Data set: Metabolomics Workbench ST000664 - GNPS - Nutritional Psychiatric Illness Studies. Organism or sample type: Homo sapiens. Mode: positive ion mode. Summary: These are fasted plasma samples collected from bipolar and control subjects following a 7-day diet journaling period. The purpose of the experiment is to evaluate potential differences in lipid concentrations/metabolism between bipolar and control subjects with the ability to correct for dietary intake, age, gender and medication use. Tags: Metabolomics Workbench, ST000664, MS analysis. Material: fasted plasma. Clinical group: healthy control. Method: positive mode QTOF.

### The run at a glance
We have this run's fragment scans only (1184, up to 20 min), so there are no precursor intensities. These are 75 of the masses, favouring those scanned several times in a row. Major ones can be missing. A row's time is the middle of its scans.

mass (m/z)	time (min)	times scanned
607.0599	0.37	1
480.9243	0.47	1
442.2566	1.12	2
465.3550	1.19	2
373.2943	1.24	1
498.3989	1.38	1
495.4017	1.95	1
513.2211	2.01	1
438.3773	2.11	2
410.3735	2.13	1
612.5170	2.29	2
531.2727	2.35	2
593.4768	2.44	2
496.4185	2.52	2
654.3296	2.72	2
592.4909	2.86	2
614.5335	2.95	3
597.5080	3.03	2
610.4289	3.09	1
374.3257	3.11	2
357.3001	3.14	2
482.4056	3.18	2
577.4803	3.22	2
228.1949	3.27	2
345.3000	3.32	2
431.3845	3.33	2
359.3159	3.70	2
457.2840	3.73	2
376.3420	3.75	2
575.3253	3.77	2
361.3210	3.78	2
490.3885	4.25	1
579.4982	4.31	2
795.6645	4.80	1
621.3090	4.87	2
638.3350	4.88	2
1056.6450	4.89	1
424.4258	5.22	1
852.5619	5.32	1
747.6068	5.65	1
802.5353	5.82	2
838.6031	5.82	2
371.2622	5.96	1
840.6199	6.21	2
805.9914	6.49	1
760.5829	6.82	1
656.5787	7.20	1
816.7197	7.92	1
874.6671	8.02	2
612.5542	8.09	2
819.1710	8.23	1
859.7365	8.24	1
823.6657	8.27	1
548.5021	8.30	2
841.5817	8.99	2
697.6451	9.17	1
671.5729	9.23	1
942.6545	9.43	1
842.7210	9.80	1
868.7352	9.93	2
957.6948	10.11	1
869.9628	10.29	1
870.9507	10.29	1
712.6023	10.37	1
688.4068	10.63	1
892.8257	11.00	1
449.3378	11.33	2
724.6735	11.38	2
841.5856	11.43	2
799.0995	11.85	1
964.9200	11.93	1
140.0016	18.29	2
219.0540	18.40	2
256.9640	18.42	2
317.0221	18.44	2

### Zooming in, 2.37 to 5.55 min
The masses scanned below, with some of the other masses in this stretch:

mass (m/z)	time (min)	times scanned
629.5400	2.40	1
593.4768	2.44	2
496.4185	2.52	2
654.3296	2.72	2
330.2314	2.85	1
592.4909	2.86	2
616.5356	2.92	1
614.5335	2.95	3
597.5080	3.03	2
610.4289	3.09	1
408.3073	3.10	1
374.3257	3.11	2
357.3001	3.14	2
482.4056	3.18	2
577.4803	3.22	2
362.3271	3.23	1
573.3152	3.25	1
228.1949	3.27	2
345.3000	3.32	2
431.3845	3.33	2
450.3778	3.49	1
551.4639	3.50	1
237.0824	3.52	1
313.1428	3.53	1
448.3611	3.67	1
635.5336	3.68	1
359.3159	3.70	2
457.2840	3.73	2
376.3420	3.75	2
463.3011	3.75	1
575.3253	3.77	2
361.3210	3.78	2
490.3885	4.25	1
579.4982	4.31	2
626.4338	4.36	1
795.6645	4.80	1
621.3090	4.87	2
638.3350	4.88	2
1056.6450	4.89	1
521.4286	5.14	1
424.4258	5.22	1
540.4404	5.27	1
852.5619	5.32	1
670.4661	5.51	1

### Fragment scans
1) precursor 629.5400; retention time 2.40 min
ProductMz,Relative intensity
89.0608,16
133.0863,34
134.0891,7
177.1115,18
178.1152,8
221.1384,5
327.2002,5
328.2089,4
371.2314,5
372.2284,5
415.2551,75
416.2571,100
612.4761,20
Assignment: Best ion formula, uncertain: C36H73N2O6+. This ion alone may not settle the call.

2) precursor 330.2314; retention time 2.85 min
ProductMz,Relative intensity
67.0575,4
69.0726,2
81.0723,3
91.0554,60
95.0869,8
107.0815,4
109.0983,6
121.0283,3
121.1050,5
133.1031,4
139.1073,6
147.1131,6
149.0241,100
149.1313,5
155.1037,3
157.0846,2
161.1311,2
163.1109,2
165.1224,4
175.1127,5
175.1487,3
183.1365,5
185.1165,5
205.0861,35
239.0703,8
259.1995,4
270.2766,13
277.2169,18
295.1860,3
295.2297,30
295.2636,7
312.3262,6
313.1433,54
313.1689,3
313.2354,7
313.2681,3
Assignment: Low-mass fragments fit 95.0869 C7H11+, 91.0554 C7H7+. Formula: undetermined. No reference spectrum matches.

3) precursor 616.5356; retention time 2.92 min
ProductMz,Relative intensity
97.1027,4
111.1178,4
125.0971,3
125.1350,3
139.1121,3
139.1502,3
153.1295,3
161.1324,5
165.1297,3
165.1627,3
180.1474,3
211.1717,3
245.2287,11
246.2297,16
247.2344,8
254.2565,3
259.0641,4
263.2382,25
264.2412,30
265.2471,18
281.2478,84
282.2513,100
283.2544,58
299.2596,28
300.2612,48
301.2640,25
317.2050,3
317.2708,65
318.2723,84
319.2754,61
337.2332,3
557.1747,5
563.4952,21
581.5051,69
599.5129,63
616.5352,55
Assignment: Neutral losses: NH3 to 599.5129, H2O + NH3 to 581.5051. Formula: undetermined. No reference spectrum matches.

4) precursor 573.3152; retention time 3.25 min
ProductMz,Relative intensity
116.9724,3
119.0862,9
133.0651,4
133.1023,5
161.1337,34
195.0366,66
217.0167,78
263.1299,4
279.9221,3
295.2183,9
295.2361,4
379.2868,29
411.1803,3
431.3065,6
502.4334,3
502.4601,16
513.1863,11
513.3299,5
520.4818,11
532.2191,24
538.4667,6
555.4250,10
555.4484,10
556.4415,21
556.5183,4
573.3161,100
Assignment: Low-mass fragments fit 161.1337 C12H17+, 133.1023 C10H13+, 119.0862 C9H11+. Formula: undetermined. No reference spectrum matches.

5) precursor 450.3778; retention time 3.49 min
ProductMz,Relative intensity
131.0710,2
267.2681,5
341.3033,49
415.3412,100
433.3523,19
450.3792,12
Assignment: Tentatively 3-(2,3-Dihydroxypropoxy)-2-hydroxypropyl stearate, CCCCCCCCCCCCCCCCCC(=O)OCC(O)COCC(O)CO or a related isomer (C24H48O6, [M+NH4]+). Confidence 0.65. Likely class: Glycerolipids.
Peak formulas, by exact mass:
  m/z 341.3033 C21H41O3+
  m/z 415.3412 C24H47O5+
  m/z 433.3523 C24H49O6+
  m/z 450.3792 precursor

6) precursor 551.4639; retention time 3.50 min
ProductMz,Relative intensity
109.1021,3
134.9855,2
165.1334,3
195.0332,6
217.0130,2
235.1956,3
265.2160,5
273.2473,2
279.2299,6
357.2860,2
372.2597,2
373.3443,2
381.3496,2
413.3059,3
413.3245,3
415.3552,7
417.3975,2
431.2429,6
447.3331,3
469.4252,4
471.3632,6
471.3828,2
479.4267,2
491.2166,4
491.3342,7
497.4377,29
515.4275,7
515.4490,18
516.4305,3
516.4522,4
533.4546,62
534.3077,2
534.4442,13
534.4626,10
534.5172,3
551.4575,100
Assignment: Neutral losses: H2O to 533.4546, 2 H2O to 515.4490, 3 H2O to 497.4377. Low-mass fragments fit 109.1021 C8H13+. Formula: undetermined. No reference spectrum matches.

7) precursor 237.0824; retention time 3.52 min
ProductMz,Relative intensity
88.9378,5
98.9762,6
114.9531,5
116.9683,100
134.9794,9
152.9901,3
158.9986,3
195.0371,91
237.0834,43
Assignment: Likely inorganic or metal-containing ion. Confidence 0.93.

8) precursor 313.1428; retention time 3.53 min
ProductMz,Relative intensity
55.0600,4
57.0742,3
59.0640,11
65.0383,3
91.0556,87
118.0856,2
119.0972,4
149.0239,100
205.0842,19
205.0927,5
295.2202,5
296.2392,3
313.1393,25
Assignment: [M+H]+ of C19H20O4; probably Benzyl butyl phthalate, CCCCOC(=O)c1ccccc1C(=O)OCc1ccccc1 or a near isomer. Confidence 0.80. Likely class: Benzene and substituted derivatives. A better scan would help confirm this.
Peak formulas, by exact mass:
  m/z 91.0556 C7H7+
  m/z 149.0239 C8H5O3+

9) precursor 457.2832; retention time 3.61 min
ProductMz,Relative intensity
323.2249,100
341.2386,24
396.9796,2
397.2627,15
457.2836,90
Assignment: Neutral losses: C2H4O2 to 397.2627. Ranked ion formulas (unconfirmed): C30H37N2O2+ 0.31. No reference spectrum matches.

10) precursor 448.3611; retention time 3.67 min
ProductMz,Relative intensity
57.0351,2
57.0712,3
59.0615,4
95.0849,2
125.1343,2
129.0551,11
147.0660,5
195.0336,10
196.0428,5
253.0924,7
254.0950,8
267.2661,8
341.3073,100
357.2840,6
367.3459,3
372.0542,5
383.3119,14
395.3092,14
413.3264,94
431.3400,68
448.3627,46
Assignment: Best ion formula, uncertain: C24H50NO6+.
Peak formulas, by exact mass:
  m/z 129.0551 C6H9O3+
  m/z 147.0660 C6H11O4+
  m/z 341.3073 C21H41O3+
  m/z 413.3264 C24H45O5+
  m/z 431.3400 C24H47O6+
  m/z 448.3627 precursor

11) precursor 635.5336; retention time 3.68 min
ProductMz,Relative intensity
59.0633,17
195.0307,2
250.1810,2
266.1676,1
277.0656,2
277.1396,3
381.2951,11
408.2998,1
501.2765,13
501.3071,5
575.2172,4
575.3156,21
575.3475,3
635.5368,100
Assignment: Best ion formula, uncertain: C38H71N2O5+. This ion alone may not settle the call.

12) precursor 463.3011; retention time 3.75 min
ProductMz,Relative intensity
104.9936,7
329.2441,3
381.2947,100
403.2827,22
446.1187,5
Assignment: Neutral losses: C2H4O2 to 403.2827. Ranked ion formulas (unconfirmed): C22H43N2O8+ 0.10. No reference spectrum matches.

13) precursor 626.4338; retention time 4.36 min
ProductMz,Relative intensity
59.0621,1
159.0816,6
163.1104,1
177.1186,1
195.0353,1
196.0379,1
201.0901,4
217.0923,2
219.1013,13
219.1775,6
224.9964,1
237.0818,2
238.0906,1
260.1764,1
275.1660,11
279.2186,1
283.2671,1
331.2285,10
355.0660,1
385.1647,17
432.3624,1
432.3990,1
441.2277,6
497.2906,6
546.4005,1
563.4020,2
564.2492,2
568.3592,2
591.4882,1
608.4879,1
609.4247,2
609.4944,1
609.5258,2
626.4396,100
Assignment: Tentatively CC(C)(C)c1cc(CCC(=O)OCC=CCOC(=O)CCc2cc(C(C)(C)C)c(O)c(C(C)(C)C)c2)cc(C(C)(C)C)c1O (C38H56O6, [M+NH4]+). Confidence 0.54.
Peak formulas, by exact mass:
  m/z 159.0816 C11H11O+
  m/z 201.0901 C13H13O2+
  m/z 219.1013 C13H15O3+
  m/z 275.1660 C17H23O3+
  m/z 279.2186 C14H31O5+
  m/z 331.2285 C21H31O3+
  m/z 385.1647 C22H25O6+
  m/z 432.3624 C31H46N+
  m/z 441.2277 C26H33O6+
  m/z 497.2906 C30H41O6+
  m/z 546.4005 C36H52NO3+
  m/z 626.4396 precursor
Chance of each structure for C38H56O6 [M+NH4]+:
  CC(C)(C)c1cc(CCC(=O)OCC=CCOC(=O)CCc2cc(C(C)(C)C)c(O)c(C(C)(C)C)c2)cc(C(C)(C)C)c1O (0.54)
  none of these (0.46)

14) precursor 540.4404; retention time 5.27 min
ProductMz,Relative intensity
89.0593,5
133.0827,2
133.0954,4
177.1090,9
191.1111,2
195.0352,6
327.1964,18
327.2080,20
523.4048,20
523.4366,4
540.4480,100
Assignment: Best ion formula, uncertain: C28H62NO8+. A better scan would help confirm this.

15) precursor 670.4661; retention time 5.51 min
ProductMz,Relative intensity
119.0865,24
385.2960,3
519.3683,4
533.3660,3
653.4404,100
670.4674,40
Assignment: C40H64NO7+; most likely C40H60O7 as [M+NH4]+. No structure assigned. Confidence 0.79.
Peak formulas, by exact mass:
  m/z 119.0865 C9H11+
  m/z 519.3683 C31H51O6+
  m/z 653.4404 C40H61O7+
  m/z 670.4674 precursor

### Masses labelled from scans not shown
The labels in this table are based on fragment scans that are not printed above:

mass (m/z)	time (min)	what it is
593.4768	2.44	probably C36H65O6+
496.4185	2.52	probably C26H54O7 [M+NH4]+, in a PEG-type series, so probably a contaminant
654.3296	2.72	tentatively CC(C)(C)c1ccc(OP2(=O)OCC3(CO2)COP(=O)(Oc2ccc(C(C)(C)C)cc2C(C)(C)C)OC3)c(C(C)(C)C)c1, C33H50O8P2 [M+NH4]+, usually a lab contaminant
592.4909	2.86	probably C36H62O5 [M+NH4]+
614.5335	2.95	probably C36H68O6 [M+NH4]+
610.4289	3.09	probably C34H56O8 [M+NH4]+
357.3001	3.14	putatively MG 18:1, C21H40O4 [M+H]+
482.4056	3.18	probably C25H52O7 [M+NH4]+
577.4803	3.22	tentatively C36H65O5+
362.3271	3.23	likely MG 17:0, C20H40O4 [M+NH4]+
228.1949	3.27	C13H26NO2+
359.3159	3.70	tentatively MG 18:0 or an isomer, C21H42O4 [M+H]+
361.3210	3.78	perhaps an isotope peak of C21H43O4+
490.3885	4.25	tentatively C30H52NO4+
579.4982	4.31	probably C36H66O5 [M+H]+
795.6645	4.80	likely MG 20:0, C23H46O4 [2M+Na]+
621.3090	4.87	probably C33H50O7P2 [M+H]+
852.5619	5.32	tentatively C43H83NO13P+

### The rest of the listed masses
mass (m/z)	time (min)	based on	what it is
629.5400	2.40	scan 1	tentatively C36H73N2O6+
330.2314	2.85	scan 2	not assigned
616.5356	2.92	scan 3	not assigned
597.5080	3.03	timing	probably [M+H]+ of the molecule that gives 614.5335 (C36H68O6)
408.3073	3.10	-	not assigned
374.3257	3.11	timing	probably [M+NH4]+ of the molecule that gives 357.3001 (putatively MG 18:1)
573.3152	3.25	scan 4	not assigned
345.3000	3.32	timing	probably [M+H]+ of the molecule that gives 362.3271 (likely MG 17:0)
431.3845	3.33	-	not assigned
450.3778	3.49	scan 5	tentatively 3-(2,3-Dihydroxypropoxy)-2-hydroxypropyl stearate or an isomer, C24H48O6 [M+NH4]+, usually a lab contaminant
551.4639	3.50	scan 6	not assigned
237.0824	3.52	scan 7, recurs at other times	probably an inorganic or metal-containing ion (perhaps background, or a peak's tail)
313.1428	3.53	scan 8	likely Benzyl butyl phthalate or an isomer, C19H20O4 [M+H]+, usually a lab contaminant
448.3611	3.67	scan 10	tentatively C24H50NO6+
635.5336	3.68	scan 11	tentatively C38H71N2O5+
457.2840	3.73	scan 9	not assigned
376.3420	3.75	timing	probably [M+NH4]+ of the molecule that gives 359.3159 (tentatively MG 18:0 or an isomer)
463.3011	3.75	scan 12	not assigned
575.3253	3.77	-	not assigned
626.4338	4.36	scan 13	tentatively CC(C)(C)c1cc(CCC(=O)OCC=CCOC(=O)CCc2cc(C(C)(C)C)c(O)c(C(C)(C)C)c2)cc(C(C)(C)C)c1O, C38H56O6 [M+NH4]+, usually a lab contaminant
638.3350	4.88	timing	probably [M+NH4]+ of the molecule that gives 621.3090 (C33H50O7P2)
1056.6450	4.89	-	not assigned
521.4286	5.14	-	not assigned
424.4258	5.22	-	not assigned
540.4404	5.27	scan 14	tentatively C28H62NO8+
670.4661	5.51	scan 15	probably C40H60O7 [M+NH4]+

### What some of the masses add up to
- At 2.95 min, 2 masses probably come from one molecule, C36H68O6: 614.5335 [M+NH4]+ and 597.5080 [M+H]+.
- At 3.14 min, 2 masses probably come from one molecule, putatively MG 18:1 (C21H40O4): 357.3001 [M+H]+ and 374.3257 [M+NH4]+.
- At 3.23 min, 2 masses probably come from one molecule, likely MG 17:0 (C20H40O4): 362.3271 [M+NH4]+ and 345.3000 [M+H]+.
- At 3.70 min, 2 masses probably come from one molecule, tentatively MG 18:0 or an isomer (C21H42O4): 359.3159 [M+H]+ and 376.3420 [M+NH4]+.
- At 4.87 min, 2 masses probably come from one molecule, C33H50O7P2: 621.3090 [M+H]+ and 638.3350 [M+NH4]+.